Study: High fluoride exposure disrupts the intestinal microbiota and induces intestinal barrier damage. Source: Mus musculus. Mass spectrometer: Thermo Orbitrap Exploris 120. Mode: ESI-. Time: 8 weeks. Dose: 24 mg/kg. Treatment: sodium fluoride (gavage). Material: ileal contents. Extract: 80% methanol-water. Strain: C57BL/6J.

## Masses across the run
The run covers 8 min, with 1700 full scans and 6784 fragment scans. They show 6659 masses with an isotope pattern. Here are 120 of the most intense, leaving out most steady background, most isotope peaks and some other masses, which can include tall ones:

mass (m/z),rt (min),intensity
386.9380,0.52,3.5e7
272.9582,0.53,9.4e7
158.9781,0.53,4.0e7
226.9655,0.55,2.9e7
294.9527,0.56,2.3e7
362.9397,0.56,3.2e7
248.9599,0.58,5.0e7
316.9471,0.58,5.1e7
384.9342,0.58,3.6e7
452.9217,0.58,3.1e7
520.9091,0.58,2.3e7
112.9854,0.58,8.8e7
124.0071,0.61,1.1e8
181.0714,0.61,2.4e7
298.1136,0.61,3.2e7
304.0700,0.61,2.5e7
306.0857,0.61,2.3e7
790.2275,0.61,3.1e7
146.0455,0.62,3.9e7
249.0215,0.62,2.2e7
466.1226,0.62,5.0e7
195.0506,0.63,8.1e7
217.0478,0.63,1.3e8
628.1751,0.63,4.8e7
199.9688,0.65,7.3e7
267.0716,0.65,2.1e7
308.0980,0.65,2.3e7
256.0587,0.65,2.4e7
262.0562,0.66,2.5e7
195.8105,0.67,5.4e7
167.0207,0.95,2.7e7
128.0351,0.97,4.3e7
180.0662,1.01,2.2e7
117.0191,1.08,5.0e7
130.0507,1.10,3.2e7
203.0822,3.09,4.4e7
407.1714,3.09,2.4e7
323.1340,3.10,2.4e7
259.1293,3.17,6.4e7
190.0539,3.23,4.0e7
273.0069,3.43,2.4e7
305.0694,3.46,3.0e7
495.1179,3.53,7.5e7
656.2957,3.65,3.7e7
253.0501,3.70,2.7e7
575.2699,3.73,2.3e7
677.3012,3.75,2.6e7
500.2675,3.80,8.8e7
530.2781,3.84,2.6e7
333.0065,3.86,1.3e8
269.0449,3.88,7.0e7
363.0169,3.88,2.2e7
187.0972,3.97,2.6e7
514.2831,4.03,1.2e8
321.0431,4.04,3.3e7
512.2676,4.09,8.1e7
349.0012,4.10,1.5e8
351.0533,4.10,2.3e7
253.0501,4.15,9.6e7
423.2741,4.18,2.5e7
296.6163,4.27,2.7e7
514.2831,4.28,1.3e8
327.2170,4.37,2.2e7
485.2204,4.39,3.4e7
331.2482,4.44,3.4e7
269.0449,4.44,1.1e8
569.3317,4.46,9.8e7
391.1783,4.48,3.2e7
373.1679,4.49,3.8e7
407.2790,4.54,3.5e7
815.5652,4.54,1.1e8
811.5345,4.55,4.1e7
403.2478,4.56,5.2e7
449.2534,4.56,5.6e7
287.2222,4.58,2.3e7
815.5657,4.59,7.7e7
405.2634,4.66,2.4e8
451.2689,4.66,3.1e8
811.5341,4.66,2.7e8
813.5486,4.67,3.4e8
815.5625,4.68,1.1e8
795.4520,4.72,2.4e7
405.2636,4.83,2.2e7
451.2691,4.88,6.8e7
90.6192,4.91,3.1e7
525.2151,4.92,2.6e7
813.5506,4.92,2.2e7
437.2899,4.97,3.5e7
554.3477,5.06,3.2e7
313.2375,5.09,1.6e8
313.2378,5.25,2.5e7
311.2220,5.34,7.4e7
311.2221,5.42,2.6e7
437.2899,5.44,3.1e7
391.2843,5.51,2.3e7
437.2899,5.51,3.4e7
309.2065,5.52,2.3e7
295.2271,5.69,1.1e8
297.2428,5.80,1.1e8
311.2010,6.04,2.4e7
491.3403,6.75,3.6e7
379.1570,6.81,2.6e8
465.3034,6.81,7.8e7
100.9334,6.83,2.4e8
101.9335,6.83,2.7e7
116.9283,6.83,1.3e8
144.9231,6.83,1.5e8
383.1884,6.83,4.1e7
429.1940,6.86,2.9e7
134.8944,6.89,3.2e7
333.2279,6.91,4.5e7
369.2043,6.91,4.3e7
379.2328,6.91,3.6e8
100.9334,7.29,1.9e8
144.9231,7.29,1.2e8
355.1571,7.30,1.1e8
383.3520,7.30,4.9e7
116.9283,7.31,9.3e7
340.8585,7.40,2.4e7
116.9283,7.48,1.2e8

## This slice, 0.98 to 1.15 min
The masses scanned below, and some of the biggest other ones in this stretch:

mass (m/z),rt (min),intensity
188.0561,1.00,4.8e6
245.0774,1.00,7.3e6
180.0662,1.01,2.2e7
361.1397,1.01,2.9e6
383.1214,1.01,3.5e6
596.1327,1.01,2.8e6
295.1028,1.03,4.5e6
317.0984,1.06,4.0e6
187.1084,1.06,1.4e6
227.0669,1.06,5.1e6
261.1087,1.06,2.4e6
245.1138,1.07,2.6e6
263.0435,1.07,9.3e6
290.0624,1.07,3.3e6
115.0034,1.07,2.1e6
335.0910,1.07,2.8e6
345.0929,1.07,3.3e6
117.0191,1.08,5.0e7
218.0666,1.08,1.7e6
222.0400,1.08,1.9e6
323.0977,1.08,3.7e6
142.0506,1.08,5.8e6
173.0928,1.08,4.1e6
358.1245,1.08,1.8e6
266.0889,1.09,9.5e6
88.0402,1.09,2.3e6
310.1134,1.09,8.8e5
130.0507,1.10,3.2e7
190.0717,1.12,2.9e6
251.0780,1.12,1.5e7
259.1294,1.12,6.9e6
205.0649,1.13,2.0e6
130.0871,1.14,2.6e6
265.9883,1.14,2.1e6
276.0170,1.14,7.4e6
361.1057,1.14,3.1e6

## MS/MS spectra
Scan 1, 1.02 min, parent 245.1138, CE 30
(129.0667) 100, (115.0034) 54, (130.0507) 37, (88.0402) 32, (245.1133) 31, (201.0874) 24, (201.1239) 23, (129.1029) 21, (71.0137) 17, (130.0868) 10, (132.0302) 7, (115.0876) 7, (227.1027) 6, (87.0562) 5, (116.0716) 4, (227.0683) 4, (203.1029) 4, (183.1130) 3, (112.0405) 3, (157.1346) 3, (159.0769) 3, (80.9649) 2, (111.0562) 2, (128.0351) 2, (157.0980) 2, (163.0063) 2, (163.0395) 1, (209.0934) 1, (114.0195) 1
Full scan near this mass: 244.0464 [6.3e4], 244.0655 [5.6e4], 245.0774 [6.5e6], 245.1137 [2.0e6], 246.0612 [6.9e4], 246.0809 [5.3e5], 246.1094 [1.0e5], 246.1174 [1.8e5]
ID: Ion C10H17N2O5-, likely [M-H]- of C10H18N2O5; structure open. Confidence 0.99. Likely class: Carboxylic acids and derivatives.
Peaks: 71.0137 C3H3O2-; 87.0562 C3H7N2O-; 88.0402 C3H6NO2-; 115.0034 C4H3O4-; 115.0876 C5H11N2O-; 129.0667 C5H9N2O2-; 129.1029 C6H13N2O-; 130.0507 C5H8NO3-; 130.0868 C6H12NO2-; 132.0302 C4H6NO4-; 201.0874 C8H13N2O4- loss of C2H4O; 201.1239 C9H17N2O3- loss of CO2; 227.1027 C10H15N2O4- loss of H2O; 245.1133 C10H17N2O5- (precursor)

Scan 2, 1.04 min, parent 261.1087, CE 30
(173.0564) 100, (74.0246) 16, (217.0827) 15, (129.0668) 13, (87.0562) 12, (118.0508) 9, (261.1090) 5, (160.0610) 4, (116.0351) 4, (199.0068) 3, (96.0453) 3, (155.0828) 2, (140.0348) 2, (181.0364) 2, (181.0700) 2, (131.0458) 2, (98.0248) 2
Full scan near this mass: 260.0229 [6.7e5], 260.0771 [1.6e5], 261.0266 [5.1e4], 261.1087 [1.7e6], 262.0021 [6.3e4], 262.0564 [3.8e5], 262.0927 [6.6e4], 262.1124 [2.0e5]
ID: Ion C10H17N2O6-, likely [M-H]- of C10H18N2O6; structure open. Confidence 0.99. Likely class: Carboxylic acids and derivatives.
Ranked candidates for C10H18N2O6 [M-H]-: CC(=O)NC(C(=O)NC(C(=O)O)C(C)O)C(C)O (in silico), p=0.11; CC(O)CC(=O)NCC(=O)NC(C(=O)O)C(C)O (in silico), p=0.04; not listed, p=0.85
Peaks: 74.0246 C2H4NO2-; 87.0562 C3H7N2O-; 118.0508 C4H8NO3-; 129.0668 C5H9N2O2-; 173.0564 C6H9N2O4- loss of C4H8O2; 217.0827 C8H13N2O5- loss of C2H4O; 261.1090 C10H17N2O6- (precursor)

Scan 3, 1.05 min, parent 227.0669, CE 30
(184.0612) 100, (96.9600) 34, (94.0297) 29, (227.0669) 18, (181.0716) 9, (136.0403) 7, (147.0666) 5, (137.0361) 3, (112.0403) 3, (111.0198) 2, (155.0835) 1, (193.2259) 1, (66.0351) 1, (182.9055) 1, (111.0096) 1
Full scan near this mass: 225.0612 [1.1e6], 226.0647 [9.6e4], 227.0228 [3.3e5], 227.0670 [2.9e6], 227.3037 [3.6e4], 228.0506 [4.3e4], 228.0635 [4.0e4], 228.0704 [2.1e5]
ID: Ion C9H11N2O5-, likely [M-H]- of C9H12N2O5; structure open. Confidence 0.98.
Ranked candidates for C9H12N2O5 [M-H]-: deoxyuridine, O=c1ccn(C2CC(O)C(CO)O2)c(=O)[nH]1, p=0.34; not listed, p=0.66
Peaks: 94.0297 C5H4NO-; 136.0403 C7H6NO2- loss of C2H5NO3; 184.0612 C8H10NO4- loss of HNCO; 227.0669 C9H11N2O5- (precursor)

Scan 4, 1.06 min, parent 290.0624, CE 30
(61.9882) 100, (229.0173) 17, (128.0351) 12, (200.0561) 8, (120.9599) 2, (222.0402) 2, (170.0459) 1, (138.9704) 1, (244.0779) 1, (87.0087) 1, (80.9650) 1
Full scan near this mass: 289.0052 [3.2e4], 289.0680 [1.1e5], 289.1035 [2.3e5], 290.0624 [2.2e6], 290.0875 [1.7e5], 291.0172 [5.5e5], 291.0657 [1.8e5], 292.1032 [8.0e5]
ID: Elutes with scan 3, and the two masses fit one molecule, C9H12N2O5, as [M-H]- there and [M+NO3]- here. That would make the ion C9H12N3O8-.
Peaks: 128.0351 C5H6NO3-; 200.0561 C8H10NO5- loss of CH2N2O3

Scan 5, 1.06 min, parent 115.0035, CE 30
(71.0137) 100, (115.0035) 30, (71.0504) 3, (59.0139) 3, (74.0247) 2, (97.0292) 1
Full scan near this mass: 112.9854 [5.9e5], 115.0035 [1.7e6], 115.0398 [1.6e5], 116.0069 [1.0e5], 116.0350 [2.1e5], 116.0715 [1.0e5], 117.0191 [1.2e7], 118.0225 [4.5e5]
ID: Ion formula C4H3O4-; adduct and structure open. Confidence 1.00.
Peaks: 71.0137 C3H3O2- loss of CO2; 115.0035 C4H3O4- (precursor)

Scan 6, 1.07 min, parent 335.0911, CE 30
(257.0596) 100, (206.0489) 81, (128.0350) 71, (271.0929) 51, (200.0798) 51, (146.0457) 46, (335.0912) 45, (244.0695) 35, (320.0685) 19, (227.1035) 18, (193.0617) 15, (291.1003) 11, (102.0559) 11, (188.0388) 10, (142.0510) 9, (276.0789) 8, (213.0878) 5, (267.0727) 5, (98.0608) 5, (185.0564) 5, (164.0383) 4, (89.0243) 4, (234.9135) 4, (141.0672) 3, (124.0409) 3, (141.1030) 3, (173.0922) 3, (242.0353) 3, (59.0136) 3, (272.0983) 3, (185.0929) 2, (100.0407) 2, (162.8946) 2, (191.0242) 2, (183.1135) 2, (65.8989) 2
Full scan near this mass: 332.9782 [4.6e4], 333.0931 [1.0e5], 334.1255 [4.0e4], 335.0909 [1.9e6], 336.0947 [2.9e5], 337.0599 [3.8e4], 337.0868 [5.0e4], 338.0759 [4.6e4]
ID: Ion C12H19N2O7S-, likely [M-H]- of C12H20N2O7S; structure open. Confidence 1.00.
Ranked candidates for C12H20N2O7S [M-H]-: CC(=O)NC(CCS(C)=O)C(=O)NC(CCC(=O)O)C(=O)O (in silico), p=0.18; not listed, p=0.82
Peaks: 89.0243 C3H5O3-; 98.0608 C5H8NO-; 102.0559 C4H8NO2-; 128.0350 C5H6NO3-; 142.0510 C6H8NO3-; 146.0457 C5H8NO4-; 164.0383 C5H10NO3S-; 185.0564 C7H9N2O4-; 188.0388 C7H10NO3S-; 193.0617 C9H9N2O3-; 200.0798 C8H12N2O4-•; 206.0489 C7H12NO4S-; 213.0878 C9H13N2O4-; 227.1035 C10H15N2O4-; 244.0695 C9H12N2O6-•; 257.0596 C10H13N2O4S- loss of C2H6O3; 271.0929 C11H15N2O6- loss of CH4OS; 320.0685 C11H16N2O7S-•; 335.0912 C12H19N2O7S- (precursor)

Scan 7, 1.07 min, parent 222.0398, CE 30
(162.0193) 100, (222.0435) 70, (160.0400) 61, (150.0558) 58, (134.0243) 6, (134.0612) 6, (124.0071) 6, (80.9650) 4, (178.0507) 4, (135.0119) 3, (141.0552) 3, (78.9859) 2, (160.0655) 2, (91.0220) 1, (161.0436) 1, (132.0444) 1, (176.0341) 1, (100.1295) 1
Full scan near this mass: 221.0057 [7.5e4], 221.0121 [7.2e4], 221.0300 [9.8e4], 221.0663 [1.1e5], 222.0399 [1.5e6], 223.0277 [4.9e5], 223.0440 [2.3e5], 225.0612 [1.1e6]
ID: Losses from the precursor: C2H4O2 to 162.0193. Candidate ion formulas, none certain: C10H8NO5- 0.81. If right, neutral C10H9NO5, [M-H]-. If C10H8NO5-: assigned product ions: 160.0400 C9H6NO2-, 150.0558 C8H8NO2-, 134.0612 C8H8NO-, 134.0243 C7H4NO2-. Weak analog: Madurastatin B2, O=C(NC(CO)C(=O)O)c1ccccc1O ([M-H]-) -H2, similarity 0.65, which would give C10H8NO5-.

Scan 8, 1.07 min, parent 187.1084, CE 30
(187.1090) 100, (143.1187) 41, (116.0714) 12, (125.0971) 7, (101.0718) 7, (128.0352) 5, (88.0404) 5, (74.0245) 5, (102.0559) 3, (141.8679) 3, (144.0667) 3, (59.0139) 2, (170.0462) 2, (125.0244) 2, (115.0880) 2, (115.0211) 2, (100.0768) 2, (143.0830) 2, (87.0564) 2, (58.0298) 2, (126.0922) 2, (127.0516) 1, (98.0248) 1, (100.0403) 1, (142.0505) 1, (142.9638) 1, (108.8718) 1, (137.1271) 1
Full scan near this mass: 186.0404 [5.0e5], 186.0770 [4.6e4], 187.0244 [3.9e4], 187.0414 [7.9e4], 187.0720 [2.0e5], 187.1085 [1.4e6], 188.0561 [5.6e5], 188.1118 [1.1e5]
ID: Ion C8H15N2O3-, likely [M-H]- of C8H16N2O3; structure open. Confidence 0.97.
Ranked candidates for C8H16N2O3 [M-H]-: Ala-Val, CC(N)C(=O)NC(C(=O)O)C(C)C, p=0.37; not listed, p=0.63
Peaks: 59.0139 C2H3O2-; 74.0245 C2H4NO2-; 88.0404 C3H6NO2- loss of C5H9NO; 101.0718 C4H9N2O- loss of C4H6O2; 102.0559 C4H8NO2- loss of C4H7NO; 115.0880 C5H11N2O- loss of C3H4O2; 116.0714 C5H10NO2- loss of C3H5NO; 128.0352 C5H6NO3- loss of C3H9N; 143.1187 C7H15N2O- loss of CO2; 144.0667 C6H10NO3- loss of C2H5N; 187.1090 C8H15N2O3- (precursor)

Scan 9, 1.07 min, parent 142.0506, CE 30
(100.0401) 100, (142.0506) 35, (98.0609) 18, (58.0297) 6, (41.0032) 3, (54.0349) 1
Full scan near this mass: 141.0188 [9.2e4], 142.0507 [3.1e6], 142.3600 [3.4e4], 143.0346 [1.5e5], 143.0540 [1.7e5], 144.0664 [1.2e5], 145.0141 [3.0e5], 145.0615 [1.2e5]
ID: Ion formula C6H8NO3-; adduct and structure open. Confidence 1.00.
Peaks: 58.0297 C2H4NO- loss of C4H4O2; 98.0609 C5H8NO- loss of CO2; 100.0401 C4H6NO2- loss of C2H2O; 142.0506 C6H8NO3- (precursor)

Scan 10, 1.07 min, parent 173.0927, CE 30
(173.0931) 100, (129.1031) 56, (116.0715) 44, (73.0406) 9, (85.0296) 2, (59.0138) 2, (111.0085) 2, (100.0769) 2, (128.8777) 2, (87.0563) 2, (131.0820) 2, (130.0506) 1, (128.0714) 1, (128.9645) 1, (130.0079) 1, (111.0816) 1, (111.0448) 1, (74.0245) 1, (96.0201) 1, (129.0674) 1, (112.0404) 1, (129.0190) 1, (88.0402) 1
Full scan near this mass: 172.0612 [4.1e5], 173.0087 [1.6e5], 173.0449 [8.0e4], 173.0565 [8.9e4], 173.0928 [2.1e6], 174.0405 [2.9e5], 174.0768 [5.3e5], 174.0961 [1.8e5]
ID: Ion formula C7H13N2O3-; adduct and structure open. Confidence 1.00. Likely class: Carboxylic acids and derivatives. Possibly formed in the source.
Peaks: 73.0406 C2H5N2O-; 85.0296 C4H5O2- loss of C3H8N2O; 116.0715 C5H10NO2- loss of C2H3NO; 129.1031 C6H13N2O- loss of CO2; 173.0931 C7H13N2O3- (precursor)

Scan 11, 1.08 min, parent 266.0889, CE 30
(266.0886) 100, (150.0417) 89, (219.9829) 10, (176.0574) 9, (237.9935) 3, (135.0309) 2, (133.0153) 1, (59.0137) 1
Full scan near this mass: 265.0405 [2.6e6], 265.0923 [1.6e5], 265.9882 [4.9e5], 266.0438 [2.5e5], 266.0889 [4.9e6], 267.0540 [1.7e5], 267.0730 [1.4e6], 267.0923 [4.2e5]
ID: Ion formula C10H12N5O4-; adduct and structure open. Confidence 1.00. Likely class: Purine nucleosides.
Peaks: 150.0417 C5H4N5O-; 176.0574 C7H6N5O- loss of C3H6O3; 266.0886 C10H12N5O4- (precursor)

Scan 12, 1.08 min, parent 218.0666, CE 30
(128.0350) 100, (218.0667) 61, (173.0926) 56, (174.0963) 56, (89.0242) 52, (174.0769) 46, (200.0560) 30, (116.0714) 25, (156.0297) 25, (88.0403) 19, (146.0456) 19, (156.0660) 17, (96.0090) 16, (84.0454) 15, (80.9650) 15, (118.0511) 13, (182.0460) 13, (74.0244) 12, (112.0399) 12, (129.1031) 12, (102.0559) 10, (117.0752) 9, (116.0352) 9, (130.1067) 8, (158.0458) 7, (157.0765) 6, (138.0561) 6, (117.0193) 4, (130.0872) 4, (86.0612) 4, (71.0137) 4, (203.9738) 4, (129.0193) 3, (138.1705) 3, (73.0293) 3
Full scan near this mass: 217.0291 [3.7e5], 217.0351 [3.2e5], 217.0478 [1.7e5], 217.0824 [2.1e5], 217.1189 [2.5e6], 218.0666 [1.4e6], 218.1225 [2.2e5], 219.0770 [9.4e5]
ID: Ion formula C8H12NO6-; adduct and structure open. Confidence 1.00. Likely class: Carboxylic acids and derivatives.
Peaks: 71.0137 C3H3O2-; 74.0244 C2H4NO2-; 84.0454 C4H6NO-; 86.0612 C4H8NO-; 88.0403 C3H6NO2-; 89.0242 C3H5O3-; 96.0090 C4H2NO2-; 102.0559 C4H8NO2-; 112.0399 C5H6NO2-; 116.0352 C4H6NO3-; 116.0714 C5H10NO2-; 117.0193 C4H5O4-; 118.0511 C4H8NO3-; 128.0350 C5H6NO3- loss of C3H6O3; 130.0872 C6H12NO2- loss of C2O4; 138.0561 C7H8NO2- loss of CH4O4; 146.0456 C5H8NO4- loss of C3H4O2; 156.0297 C6H6NO4- loss of C2H6O2; 156.0660 C7H10NO3- loss of CH2O3; 158.0458 C6H8NO4- loss of C2H4O2; 174.0769 C7H12NO4- loss of CO2; 182.0460 C8H8NO4- loss of 2 H2O; 200.0560 C8H10NO5- loss of H2O; 218.0667 C8H12NO6- (precursor)

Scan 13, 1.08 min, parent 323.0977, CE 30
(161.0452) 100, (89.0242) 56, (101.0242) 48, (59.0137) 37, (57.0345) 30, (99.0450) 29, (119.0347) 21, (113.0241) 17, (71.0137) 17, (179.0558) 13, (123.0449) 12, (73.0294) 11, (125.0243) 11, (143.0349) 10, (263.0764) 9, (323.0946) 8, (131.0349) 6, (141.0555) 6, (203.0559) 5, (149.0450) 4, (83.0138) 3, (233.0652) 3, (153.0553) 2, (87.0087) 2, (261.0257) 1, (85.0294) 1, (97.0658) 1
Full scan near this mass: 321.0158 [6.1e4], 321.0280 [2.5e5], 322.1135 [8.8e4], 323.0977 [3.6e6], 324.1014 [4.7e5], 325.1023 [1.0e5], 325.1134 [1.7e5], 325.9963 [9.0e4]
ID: Ion formula C12H19O10-; adduct and structure open. Confidence 1.00.
Peaks: 57.0345 C3H5O-; 59.0137 C2H3O2-; 71.0137 C3H3O2-; 73.0294 C3H5O2-; 89.0242 C3H5O3-; 99.0450 C5H7O2-; 101.0242 C4H5O3-; 113.0241 C5H5O3-; 119.0347 C4H7O4-; 123.0449 C7H7O2-; 125.0243 C6H5O3-; 131.0349 C5H7O4-; 141.0555 C7H9O3-; 143.0349 C6H7O4-; 149.0450 C5H9O5-; 161.0452 C6H9O5-; 179.0558 C6H11O6-; 203.0559 C8H11O6-; 263.0764 C10H15O8- loss of C2H4O2; 323.0946 C12H19O10- (precursor)

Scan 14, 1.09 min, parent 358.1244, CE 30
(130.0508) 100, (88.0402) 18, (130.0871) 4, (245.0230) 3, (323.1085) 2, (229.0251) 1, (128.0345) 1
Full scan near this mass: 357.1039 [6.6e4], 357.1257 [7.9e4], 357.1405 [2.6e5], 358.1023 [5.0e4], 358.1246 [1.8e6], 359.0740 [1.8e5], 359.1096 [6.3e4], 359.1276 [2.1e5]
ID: Tentative composition C14H20N3O8-. Another ion of the same compound would help confirm this. Confidence 0.64.
Peaks: 88.0402 C3H6NO2-; 130.0508 C5H8NO3-

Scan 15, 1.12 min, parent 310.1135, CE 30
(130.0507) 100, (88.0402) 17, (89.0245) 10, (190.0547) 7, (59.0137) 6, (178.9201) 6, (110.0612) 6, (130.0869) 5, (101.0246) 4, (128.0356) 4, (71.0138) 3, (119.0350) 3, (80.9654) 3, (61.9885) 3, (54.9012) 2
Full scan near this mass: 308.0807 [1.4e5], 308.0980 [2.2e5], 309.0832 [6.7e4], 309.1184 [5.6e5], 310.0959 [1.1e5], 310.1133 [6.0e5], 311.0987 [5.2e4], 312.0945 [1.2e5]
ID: Tentative composition C11H20NO9-. Confidence 0.67.
Peaks: 59.0137 C2H3O2-; 88.0402 C3H6NO2-; 89.0245 C3H5O3-; 110.0612 C6H8NO-; 130.0507 C5H8NO3-; 130.0869 C6H12NO2-

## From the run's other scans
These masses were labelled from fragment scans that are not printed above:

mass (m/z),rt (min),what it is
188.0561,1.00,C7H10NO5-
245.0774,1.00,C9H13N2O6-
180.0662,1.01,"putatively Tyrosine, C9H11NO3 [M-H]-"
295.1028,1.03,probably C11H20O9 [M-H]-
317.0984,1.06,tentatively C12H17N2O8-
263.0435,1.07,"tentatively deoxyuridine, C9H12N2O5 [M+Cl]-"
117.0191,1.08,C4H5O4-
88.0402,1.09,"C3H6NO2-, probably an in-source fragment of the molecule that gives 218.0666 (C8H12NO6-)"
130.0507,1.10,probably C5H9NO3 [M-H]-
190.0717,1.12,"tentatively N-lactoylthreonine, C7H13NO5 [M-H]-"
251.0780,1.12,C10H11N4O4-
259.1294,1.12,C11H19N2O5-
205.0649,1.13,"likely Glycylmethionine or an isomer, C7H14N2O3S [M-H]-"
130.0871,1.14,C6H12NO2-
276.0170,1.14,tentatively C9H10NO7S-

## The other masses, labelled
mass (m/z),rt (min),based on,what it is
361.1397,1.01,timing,probably [2M-H]- of the molecule that gives 180.0662 (putatively Tyrosine)
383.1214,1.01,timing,probably [2M+Na-2H]- of the molecule that gives 180.0662 (putatively Tyrosine)
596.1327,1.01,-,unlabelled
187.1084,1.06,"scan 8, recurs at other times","probably C8H16N2O3 [M-H]- (perhaps background, or a peak's tail)"
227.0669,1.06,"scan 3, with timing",probably [M-H]- of the molecule that gives 263.0435 (tentatively deoxyuridine)
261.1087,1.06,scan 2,probably C10H18N2O6 [M-H]-
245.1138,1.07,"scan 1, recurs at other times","probably C10H18N2O5 [M-H]- (perhaps background, or a peak's tail)"
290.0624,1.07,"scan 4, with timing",probably [M+NO3]- of the molecule that gives 263.0435 (tentatively deoxyuridine)
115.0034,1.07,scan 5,C4H3O4-
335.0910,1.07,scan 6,probably C12H20N2O7S [M-H]-
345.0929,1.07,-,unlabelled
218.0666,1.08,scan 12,C8H12NO6-
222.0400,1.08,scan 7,unlabelled
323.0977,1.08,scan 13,C12H19O10-
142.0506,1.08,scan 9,C6H8NO3-
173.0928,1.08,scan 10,C7H13N2O3-
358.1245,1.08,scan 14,tentatively C14H20N3O8-
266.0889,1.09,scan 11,C10H12N5O4-
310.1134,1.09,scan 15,tentatively C11H20NO9-
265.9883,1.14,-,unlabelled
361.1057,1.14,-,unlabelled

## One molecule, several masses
- At 1.01 min, 3 masses probably come from one molecule, putatively Tyrosine (C9H11NO3): 180.0662 [M-H]-, 361.1397 [2M-H]- and 383.1214 [2M+Na-2H]-.
- At 1.07 min, 3 masses probably come from one molecule, tentatively deoxyuridine (C9H12N2O5): 263.0435 [M+Cl]-, 227.0669 [M-H]- and 290.0624 [M+NO3]-.